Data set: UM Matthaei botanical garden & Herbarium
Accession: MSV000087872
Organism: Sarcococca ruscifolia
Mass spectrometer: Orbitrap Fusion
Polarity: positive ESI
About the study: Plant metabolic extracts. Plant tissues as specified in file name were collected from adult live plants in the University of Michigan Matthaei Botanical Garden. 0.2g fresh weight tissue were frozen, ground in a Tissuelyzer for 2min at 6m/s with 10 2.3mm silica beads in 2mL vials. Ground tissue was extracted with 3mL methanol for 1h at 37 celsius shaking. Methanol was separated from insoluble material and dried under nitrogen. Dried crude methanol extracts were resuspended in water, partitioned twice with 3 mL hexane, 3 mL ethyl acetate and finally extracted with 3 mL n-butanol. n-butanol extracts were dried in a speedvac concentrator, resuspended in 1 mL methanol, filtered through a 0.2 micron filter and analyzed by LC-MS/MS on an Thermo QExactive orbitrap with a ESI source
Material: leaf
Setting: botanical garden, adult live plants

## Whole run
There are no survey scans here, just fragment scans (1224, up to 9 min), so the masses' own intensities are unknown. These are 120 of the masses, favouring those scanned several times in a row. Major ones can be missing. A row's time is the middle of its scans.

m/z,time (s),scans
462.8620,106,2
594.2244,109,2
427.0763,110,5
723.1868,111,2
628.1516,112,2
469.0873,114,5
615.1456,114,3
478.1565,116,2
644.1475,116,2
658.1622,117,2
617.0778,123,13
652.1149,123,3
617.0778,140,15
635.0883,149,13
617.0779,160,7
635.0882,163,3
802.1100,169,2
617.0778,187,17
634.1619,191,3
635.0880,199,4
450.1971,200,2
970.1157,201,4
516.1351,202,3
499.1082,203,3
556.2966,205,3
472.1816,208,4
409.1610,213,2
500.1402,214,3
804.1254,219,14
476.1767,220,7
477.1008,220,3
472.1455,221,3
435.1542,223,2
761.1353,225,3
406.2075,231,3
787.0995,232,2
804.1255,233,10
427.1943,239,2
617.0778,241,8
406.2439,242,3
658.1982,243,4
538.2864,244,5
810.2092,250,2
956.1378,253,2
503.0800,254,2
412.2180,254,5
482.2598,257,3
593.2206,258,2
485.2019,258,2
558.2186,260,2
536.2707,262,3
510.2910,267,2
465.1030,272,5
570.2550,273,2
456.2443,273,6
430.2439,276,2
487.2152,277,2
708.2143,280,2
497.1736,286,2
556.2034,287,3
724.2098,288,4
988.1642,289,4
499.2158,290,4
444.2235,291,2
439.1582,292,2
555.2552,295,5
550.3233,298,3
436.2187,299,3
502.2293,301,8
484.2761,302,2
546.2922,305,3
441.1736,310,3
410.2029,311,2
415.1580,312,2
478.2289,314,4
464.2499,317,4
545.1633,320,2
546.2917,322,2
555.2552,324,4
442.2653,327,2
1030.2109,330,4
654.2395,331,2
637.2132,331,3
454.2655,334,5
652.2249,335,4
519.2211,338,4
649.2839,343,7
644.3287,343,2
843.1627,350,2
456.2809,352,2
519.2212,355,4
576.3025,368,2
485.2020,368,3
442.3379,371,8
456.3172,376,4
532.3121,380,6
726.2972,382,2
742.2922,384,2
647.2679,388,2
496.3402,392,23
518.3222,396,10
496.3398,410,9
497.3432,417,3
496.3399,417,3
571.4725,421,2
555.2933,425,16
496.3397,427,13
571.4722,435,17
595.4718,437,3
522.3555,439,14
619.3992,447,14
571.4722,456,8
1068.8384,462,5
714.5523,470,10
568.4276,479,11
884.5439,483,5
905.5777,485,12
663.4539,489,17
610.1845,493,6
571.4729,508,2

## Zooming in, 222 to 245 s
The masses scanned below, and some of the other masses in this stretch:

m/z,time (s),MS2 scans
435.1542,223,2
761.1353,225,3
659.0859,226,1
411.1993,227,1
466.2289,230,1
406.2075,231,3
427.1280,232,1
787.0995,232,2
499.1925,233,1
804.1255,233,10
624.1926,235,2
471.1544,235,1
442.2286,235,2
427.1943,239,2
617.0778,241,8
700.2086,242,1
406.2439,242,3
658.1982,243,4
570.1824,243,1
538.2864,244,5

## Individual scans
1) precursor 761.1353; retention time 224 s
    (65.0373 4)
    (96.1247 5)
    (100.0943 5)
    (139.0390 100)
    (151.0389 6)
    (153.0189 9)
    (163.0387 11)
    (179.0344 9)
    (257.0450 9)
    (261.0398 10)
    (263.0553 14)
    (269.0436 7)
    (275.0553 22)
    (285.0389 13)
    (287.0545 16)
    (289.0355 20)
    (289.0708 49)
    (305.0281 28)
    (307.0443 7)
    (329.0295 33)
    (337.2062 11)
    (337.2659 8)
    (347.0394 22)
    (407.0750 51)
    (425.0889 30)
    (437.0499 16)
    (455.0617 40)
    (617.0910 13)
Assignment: Ion C37H29O18+, likely [M+H]+ of C37H28O18; structure open. Class: Flavonoids.
Assigned peaks: 617.0910 C31H21O14+ | 455.0617 C22H15O11+ | 437.0499 C22H13O10+ | 407.0750 C22H15O8+ | 347.0394 C16H11O9+ | 329.0295 C16H9O8+ | 307.0443 C14H11O8+ | 289.0708 C15H13O6+ | 289.0355 C14H9O7+ | 287.0545 C15H11O6+ | 285.0389 C15H9O6+ | 275.0553 C14H11O6+ | 263.0553 C13H11O6+ | 261.0398 C13H9O6+ | 257.0450 C14H9O5+ | 179.0344 C9H7O4+ | 163.0387 C9H7O3+ | 153.0189 C7H5O4+ | 151.0389 C8H7O3+ | 139.0390 C7H7O3+
Possible structures for C37H28O18 [M+H]+ (probability): Samarangenin A, O=C1OC2Cc3c(O)cc(O)c(c3OC2c2cc(O)c(O)c(O)c2)C2c3c(O)cc(O)cc3OC(c3cc(O)c(O)c(O)c3Oc3cc1cc(O)c3O)C2O: 34% | something else: 66%

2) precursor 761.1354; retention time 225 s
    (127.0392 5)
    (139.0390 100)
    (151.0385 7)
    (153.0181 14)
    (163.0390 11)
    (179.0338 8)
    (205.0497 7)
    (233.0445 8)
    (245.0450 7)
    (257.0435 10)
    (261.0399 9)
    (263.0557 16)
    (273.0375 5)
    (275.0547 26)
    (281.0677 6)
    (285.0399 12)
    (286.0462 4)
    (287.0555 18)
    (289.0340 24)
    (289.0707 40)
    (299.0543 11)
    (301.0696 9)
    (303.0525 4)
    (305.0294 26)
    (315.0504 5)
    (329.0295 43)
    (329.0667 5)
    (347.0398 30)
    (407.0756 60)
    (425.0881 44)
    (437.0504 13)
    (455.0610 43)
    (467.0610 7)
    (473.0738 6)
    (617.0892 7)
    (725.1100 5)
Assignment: Ion C37H29O18+, likely [M+H]+ of C37H28O18; structure open. Class: Flavonoids.
Assigned peaks: 467.0610 C23H15O11+ | 455.0610 C22H15O11+ | 437.0504 C22H13O10+ | 425.0881 C22H17O9+ | 407.0756 C22H15O8+ | 347.0398 C16H11O9+ | 329.0667 C17H13O7+ | 329.0295 C16H9O8+ | 315.0504 C16H11O7+ | 305.0294 C14H9O8+ | 299.0543 C16H11O6+ | 289.0707 C15H13O6+ | 289.0340 C14H9O7+ | 287.0555 C15H11O6+ | 285.0399 C15H9O6+ | 275.0547 C14H11O6+ | 263.0557 C13H11O6+ | 261.0399 C13H9O6+ | 245.0450 C13H9O5+ | 233.0445 C12H9O5+ | 205.0497 C11H9O4+ | 179.0338 C9H7O4+ | 163.0390 C9H7O3+ | 153.0181 C7H5O4+ | 151.0385 C8H7O3+ | 139.0390 C7H7O3+ | 127.0392 C6H7O3+
Possible structures for C37H28O18 [M+H]+ (probability): Samarangenin A, O=C1OC2Cc3c(O)cc(O)c(c3OC2c2cc(O)c(O)c(O)c2)C2c3c(O)cc(O)cc3OC(c3cc(O)c(O)c(O)c3Oc3cc1cc(O)c3O)C2O: 34% | something else: 66%

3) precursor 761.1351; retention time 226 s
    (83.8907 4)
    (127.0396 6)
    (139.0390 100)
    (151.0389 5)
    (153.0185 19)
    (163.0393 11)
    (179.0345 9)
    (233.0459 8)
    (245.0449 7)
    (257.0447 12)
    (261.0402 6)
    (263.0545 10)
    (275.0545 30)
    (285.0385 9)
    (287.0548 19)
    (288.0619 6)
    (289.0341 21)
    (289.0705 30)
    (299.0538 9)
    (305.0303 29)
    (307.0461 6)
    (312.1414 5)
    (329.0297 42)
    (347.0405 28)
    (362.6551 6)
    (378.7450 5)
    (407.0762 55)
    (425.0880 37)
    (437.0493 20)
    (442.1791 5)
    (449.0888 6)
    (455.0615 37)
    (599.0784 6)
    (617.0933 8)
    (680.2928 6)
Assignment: Ion C37H29O18+, likely [M+H]+ of C37H28O18; structure open. Class: Flavonoids.
Assigned peaks: 617.0933 C31H21O14+ | 455.0615 C22H15O11+ | 449.0888 C24H17O9+ | 437.0493 C22H13O10+ | 425.0880 C22H17O9+ | 407.0762 C22H15O8+ | 347.0405 C16H11O9+ | 329.0297 C16H9O8+ | 307.0461 C14H11O8+ | 305.0303 C14H9O8+ | 289.0705 C15H13O6+ | 289.0341 C14H9O7+ | 287.0548 C15H11O6+ | 275.0545 C14H11O6+ | 263.0545 C13H11O6+ | 261.0402 C13H9O6+ | 257.0447 C14H9O5+ | 245.0449 C13H9O5+ | 179.0345 C9H7O4+ | 163.0393 C9H7O3+ | 153.0185 C7H5O4+ | 151.0389 C8H7O3+ | 139.0390 C7H7O3+ | 127.0396 C6H7O3+
Possible structures for C37H28O18 [M+H]+ (probability): Samarangenin A, O=C1OC2Cc3c(O)cc(O)c(c3OC2c2cc(O)c(O)c(O)c2)C2c3c(O)cc(O)cc3OC(c3cc(O)c(O)c(O)c3Oc3cc1cc(O)c3O)C2O: 34% | something else: 66%

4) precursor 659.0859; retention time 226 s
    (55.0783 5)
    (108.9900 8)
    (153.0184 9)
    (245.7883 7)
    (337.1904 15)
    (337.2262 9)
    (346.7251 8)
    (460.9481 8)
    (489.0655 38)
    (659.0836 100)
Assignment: Ion C27H24NaO18+, likely [M+Na]+ of C27H24O18; structure open.
Assigned peaks: 659.0836 C27H24NaO18+ (precursor) | 153.0184 C7H5O4+ | 108.9900 C3H2NaO3+
Possible structures for C27H24O18 [M+Na]+ (probability): 1,2,6-Trigalloylglucose, O=C(OCC1OC(OC(=O)c2cc(O)c(O)c(O)c2)C(OC(=O)c2cc(O)c(O)c(O)c2)C(O)C1O)c1cc(O)c(O)c(O)c1: 30% | something else: 70%

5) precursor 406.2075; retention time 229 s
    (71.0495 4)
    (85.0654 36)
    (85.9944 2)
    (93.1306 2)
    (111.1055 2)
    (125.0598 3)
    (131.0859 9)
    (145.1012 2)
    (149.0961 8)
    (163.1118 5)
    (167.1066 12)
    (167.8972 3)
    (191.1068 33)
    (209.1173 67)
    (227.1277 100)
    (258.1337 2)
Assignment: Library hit: 12:4+3O fatty acyl hexoside; C18H28O9; [M+NH4]+; O=C(O)CC1CCC(=O)C1CC=CCCOC1OC(CO)C(O)C(O)C1O. A positional isomer or stereoisomer could give the same spectrum. Belongs to Lipids and lipid-like molecules / Fatty Acyls.
Assigned peaks: 227.1277 C12H19O4+ | 209.1173 C12H17O3+ | 191.1068 C12H15O2+ | 167.1066 C10H15O2+ | 163.1118 C11H15O+ | 149.0961 C10H13O+ | 145.1012 C11H13+ | 131.0859 C10H11+ | 85.0654 C5H9O+ | 71.0495 C4H7O+

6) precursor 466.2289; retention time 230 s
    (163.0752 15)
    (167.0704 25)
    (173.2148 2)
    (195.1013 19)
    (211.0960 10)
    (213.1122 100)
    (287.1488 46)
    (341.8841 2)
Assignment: Ion C20H36NO11+, likely [M+NH4]+ of C20H32O11; structure open.
Assigned peaks: 287.1488 C14H23O6+ | 213.1122 C11H17O4+ | 211.0960 C11H15O4+ | 195.1013 C11H15O3+ | 167.0704 C9H11O3+ | 163.0752 C10H11O2+
Possible structures for C20H32O11 [M+NH4]+ (probability): COc1cc(CCCO)cc(OC)c1OC(CO)COC1OC(CO)C(O)C(O)C1O (in silico): 14% | COc1cc(OC(CO)COC2OC(CO)C(O)C(O)C2O)c(OC)cc1CCCO: 6% | something else: 80%

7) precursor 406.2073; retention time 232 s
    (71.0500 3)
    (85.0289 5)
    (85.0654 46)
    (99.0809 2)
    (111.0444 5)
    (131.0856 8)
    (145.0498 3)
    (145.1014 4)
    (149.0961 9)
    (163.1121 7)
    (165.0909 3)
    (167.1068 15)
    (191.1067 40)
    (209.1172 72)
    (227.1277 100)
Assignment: 12:4+3O fatty acyl hexoside, C18H28O9, [M+NH4]+, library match (level 2). SMILES O=C(O)CC1CCC(=O)C1CC=CCCOC1OC(CO)C(O)C(O)C1O A positional isomer or stereoisomer could give the same spectrum. (Lipids and lipid-like molecules > Fatty Acyls).
Assigned peaks: 227.1277 C12H19O4+ | 209.1172 C12H17O3+ | 191.1067 C12H15O2+ | 167.1068 C10H15O2+ | 165.0909 C10H13O2+ | 163.1121 C11H15O+ | 149.0961 C10H13O+ | 145.1014 C11H13+ | 145.0498 C6H9O4+ | 131.0856 C10H11+ | 111.0444 C6H7O2+ | 99.0809 C6H11O+ | 85.0654 C5H9O+ | 85.0289 C4H5O2+ | 71.0500 C4H7O+

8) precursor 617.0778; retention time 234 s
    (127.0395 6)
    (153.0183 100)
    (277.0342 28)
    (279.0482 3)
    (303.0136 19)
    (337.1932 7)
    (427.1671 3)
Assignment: The ion is C27H21O17+. Class: Tannins.
Assigned peaks: 277.0342 C13H9O7+ | 153.0183 C7H5O4+ | 127.0395 C6H7O3+

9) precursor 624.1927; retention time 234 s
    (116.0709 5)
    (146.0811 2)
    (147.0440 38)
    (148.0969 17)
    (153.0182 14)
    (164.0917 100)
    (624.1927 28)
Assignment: Level 4: C28H34NO15+.
Assigned peaks: 624.1927 C28H34NO15+ (precursor) | 164.0917 C6H14NO4+ | 153.0182 C7H5O4+ | 147.0440 C9H7O2+

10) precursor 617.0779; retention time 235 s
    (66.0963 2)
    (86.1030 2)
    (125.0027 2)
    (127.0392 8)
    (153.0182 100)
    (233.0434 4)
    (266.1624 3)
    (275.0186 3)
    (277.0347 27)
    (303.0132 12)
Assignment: The ion is C27H21O17+. Class: Tannins.
Assigned peaks: 277.0347 C13H9O7+ | 153.0182 C7H5O4+ | 127.0392 C6H7O3+

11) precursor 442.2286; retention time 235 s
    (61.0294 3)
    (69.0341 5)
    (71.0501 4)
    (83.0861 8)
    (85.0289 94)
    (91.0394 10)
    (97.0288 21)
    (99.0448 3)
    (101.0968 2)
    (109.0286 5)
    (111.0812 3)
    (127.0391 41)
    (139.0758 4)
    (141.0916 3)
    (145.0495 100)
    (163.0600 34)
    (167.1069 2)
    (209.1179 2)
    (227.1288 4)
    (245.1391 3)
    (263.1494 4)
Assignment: Ion C18H36NO11+, likely [M+NH4]+ of C18H32O11; structure open. Class: Fatty Acyls.
Assigned peaks: 263.1494 C12H23O6+ | 163.0600 C6H11O5+ | 145.0495 C6H9O4+ | 127.0391 C6H7O3+ | 109.0286 C6H5O2+ | 97.0288 C5H5O2+ | 91.0394 C3H7O3+ | 85.0289 C4H5O2+ | 83.0861 C6H11+ | 71.0501 C4H7O+ | 69.0341 C4H5O+

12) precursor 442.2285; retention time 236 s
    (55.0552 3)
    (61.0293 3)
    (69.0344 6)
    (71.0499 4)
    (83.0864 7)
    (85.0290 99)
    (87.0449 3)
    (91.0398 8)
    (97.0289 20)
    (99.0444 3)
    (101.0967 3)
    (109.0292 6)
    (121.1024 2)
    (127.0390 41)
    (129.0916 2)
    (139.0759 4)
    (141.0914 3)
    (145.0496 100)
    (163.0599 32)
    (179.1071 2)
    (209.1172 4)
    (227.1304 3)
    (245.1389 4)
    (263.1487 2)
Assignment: Ion C18H36NO11+, likely [M+NH4]+ of C18H32O11; structure open. Class: Fatty Acyls.
Assigned peaks: 209.1172 C12H17O3+ | 163.0599 C6H11O5+ | 145.0496 C6H9O4+ | 139.0759 C8H11O2+ | 127.0390 C6H7O3+ | 109.0292 C6H5O2+ | 97.0289 C5H5O2+ | 91.0398 C3H7O3+ | 85.0290 C4H5O2+ | 83.0864 C6H11+ | 69.0344 C4H5O+

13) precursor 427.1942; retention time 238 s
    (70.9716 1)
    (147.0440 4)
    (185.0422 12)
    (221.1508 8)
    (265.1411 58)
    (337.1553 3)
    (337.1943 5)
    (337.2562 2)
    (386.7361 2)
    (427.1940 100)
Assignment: Ion C19H32NaO9+, likely [M+Na]+ of C19H32O9; structure open.
Assigned peaks: 427.1940 C19H32NaO9+ (precursor) | 265.1411 C13H22NaO4+ | 221.1508 C12H22NaO2+ | 185.0422 C6H10NaO5+ | 147.0440 C9H7O2+

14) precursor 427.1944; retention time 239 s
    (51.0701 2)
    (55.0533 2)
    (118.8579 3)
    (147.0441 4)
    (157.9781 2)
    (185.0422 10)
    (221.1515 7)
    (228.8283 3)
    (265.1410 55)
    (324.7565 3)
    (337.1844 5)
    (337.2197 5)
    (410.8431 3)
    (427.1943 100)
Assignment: The ion is C19H32NaO9+. This scan alone may not settle the call.
Assigned peaks: 427.1943 C19H32NaO9+ (precursor) | 265.1410 C13H22NaO4+ | 221.1515 C12H22NaO2+ | 185.0422 C6H10NaO5+ | 147.0441 C9H7O2+ | 55.0533 C4H7+

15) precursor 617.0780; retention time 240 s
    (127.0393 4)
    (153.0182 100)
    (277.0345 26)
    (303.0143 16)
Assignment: The ion is C27H21O17+. Class: Tannins.
Assigned peaks: 277.0345 C13H9O7+ | 153.0182 C7H5O4+

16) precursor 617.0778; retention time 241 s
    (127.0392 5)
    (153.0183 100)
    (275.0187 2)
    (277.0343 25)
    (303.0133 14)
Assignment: The ion is C27H21O17+. Class: Tannins.
Assigned peaks: 277.0343 C13H9O7+ | 153.0183 C7H5O4+ | 127.0392 C6H7O3+

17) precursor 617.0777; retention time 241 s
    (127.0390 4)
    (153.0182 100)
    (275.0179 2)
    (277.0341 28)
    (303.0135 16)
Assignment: The ion is C27H21O17+. Class: Tannins.
Assigned peaks: 277.0341 C13H9O7+ | 153.0182 C7H5O4+

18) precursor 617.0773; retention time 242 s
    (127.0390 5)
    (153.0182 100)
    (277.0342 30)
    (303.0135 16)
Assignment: The ion is C27H21O17+. Class: Tannins.
Assigned peaks: 277.0342 C13H9O7+ | 153.0182 C7H5O4+ | 127.0390 C6H7O3+

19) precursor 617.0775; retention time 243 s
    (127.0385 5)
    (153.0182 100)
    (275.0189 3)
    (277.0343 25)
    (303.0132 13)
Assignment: The ion is C27H21O17+. Class: Tannins.
Assigned peaks: 277.0343 C13H9O7+ | 153.0182 C7H5O4+ | 127.0385 C6H7O3+

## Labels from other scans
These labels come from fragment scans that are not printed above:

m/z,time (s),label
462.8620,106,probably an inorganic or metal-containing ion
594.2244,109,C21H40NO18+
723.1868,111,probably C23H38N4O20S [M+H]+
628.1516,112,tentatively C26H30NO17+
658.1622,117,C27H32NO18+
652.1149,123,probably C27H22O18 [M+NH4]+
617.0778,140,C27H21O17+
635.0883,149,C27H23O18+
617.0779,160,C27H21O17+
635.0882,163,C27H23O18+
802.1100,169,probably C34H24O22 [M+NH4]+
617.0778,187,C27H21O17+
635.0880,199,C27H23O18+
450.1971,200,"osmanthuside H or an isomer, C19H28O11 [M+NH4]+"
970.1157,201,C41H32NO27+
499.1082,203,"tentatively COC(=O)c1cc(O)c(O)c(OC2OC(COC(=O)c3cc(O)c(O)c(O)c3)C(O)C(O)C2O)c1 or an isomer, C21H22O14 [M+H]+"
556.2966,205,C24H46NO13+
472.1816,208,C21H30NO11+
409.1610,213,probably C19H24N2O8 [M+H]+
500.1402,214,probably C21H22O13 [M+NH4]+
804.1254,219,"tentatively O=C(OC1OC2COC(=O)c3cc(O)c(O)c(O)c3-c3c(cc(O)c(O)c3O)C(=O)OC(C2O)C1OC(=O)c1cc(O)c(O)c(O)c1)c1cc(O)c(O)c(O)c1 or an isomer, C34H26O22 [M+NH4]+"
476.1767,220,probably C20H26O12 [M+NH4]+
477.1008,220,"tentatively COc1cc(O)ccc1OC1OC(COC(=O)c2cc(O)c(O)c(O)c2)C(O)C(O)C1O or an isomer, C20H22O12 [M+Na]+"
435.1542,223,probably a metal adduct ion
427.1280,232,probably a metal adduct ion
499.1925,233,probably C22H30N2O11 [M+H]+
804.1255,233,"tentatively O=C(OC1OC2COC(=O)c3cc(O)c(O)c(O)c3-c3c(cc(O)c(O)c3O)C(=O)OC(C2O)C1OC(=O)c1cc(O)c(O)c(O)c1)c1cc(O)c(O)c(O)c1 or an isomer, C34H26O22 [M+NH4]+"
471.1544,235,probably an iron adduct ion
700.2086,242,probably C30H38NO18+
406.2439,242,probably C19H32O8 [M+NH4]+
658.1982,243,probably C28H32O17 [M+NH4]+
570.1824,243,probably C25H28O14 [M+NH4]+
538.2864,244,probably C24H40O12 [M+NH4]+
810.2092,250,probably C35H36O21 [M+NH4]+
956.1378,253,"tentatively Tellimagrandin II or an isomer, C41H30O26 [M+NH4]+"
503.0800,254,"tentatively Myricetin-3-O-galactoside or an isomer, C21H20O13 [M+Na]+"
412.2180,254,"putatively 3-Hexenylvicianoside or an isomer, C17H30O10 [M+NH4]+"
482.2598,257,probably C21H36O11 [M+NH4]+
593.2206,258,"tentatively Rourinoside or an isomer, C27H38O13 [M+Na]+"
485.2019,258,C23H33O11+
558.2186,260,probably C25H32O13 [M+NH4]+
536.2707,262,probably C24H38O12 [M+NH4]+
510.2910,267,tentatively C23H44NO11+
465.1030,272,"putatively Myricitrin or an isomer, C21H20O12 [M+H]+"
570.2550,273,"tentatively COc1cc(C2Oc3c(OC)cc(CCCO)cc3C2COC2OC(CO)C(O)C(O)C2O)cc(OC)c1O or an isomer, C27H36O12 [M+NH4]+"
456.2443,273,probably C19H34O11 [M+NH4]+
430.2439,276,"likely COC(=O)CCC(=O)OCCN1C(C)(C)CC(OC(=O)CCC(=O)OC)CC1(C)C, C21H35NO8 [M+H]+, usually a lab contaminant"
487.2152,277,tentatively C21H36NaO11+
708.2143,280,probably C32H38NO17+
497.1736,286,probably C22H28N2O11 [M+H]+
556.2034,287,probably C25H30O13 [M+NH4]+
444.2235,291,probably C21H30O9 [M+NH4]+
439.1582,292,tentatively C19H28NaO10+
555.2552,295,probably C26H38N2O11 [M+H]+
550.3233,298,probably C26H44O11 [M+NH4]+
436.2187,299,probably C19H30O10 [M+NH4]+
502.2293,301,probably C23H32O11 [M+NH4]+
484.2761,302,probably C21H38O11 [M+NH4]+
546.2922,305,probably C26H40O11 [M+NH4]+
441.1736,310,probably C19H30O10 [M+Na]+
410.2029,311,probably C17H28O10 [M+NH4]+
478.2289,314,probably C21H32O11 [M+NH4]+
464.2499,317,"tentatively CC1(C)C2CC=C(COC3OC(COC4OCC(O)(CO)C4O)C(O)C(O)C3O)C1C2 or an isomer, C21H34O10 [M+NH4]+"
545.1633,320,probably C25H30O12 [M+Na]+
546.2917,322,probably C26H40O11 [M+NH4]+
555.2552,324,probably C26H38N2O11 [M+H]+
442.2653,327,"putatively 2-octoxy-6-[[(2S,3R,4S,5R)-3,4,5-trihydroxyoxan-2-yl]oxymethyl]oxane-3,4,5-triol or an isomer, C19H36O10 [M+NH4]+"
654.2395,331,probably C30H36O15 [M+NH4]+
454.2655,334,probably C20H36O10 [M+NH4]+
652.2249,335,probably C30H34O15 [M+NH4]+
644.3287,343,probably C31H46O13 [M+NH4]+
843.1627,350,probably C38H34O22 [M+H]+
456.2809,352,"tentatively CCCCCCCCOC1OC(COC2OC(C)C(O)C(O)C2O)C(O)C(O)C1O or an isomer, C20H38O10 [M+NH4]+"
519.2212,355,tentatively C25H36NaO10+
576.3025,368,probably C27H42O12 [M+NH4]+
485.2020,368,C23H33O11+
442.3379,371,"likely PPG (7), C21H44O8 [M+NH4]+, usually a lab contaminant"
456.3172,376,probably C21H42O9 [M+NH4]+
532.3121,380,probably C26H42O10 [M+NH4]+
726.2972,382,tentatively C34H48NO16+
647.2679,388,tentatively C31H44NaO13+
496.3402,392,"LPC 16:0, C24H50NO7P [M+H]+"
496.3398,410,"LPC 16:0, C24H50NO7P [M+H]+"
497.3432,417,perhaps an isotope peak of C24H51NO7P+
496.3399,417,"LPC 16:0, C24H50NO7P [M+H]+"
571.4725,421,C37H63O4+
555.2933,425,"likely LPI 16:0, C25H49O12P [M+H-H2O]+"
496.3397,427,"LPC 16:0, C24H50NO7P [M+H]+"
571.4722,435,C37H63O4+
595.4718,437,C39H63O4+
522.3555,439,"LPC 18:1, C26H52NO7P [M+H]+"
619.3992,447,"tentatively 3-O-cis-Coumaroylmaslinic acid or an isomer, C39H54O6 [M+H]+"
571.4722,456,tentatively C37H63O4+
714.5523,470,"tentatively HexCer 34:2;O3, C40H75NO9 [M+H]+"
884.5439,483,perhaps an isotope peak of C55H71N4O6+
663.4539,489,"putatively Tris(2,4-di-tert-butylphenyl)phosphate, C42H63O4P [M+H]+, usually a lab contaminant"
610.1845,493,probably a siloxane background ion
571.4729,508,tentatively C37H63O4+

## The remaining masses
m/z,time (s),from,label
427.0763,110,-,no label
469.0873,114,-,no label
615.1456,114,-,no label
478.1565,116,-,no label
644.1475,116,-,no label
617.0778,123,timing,probably [M+H-H2O]+ of the molecule that gives 652.1149 (C27H22O18)
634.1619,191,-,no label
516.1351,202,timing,probably [M+NH4]+ of the molecule that gives 499.1082 (C21H22O14)
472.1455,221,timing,probably [M+NH4]+ of the molecule that gives 477.1008 (C20H22O12)
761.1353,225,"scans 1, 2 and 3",probably C37H28O18 [M+H]+
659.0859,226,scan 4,probably C27H24O18 [M+Na]+
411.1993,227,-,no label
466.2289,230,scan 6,probably C20H32O11 [M+NH4]+
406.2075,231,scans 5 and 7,"putatively 12:4+3O fatty acyl hexoside or an isomer, C18H28O9 [M+NH4]+"
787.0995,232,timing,probably [M+H]+ of the molecule that gives 804.1255 (C34H26O22)
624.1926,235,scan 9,C28H34NO15+
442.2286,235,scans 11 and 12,probably C18H32O11 [M+NH4]+
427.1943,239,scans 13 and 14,probably C19H32O9 [M+Na]+
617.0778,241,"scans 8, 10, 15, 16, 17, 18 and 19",C27H21O17+
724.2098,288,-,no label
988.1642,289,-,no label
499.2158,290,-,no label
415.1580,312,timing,probably [M+Na]+ of the molecule that gives 410.2029 (C17H28O10)
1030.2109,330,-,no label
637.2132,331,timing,probably [M+H]+ of the molecule that gives 654.2395 (C30H36O15)
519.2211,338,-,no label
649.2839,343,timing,probably [M+Na]+ of the molecule that gives 644.3287 (C31H46O13)
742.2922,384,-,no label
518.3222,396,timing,probably [M+Na]+ of the molecule that gives 496.3402 (LPC 16:0)
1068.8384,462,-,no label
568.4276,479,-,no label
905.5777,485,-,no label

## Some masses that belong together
- At 123 s, 2 masses probably come from one molecule, C27H22O18: 652.1149 [M+NH4]+ and 617.0778 [M+H-H2O]+.
- At 203 s, 2 masses probably come from one molecule, tentatively COC(=O)c1cc(O)c(O)c(OC2OC(COC(=O)c3cc(O)c(O)c(O)c3)C(O)C(O)C2O)c1 or an isomer (C21H22O14): 499.1082 [M+H]+ and 516.1351 [M+NH4]+.
- At 220 s, 2 masses probably come from one molecule, tentatively COc1cc(O)ccc1OC1OC(COC(=O)c2cc(O)c(O)c(O)c2)C(O)C(O)C1O or an isomer (C20H22O12): 477.1008 [M+Na]+ and 472.1455 [M+NH4]+.
- At 233 s, 2 masses probably come from one molecule, tentatively O=C(OC1OC2COC(=O)c3cc(O)c(O)c(O)c3-c3c(cc(O)c(O)c3O)C(=O)OC(C2O)C1OC(=O)c1cc(O)c(O)c(O)c1)c1cc(O)c(O)c(O)c1 or an isomer (C34H26O22): 804.1255 [M+NH4]+ and 787.0995 [M+H]+.
- At 311 s, 2 masses probably come from one molecule, C17H28O10: 410.2029 [M+NH4]+ and 415.1580 [M+Na]+.
- At 331 s, 2 masses probably come from one molecule, C30H36O15: 654.2395 [M+NH4]+ and 637.2132 [M+H]+.
- At 343 s, 2 masses probably come from one molecule, C31H46O13: 644.3287 [M+NH4]+ and 649.2839 [M+Na]+.
- At 392 s, 2 masses probably come from one molecule, LPC 16:0 (C24H50NO7P): 496.3402 [M+H]+ and 518.3222 [M+Na]+.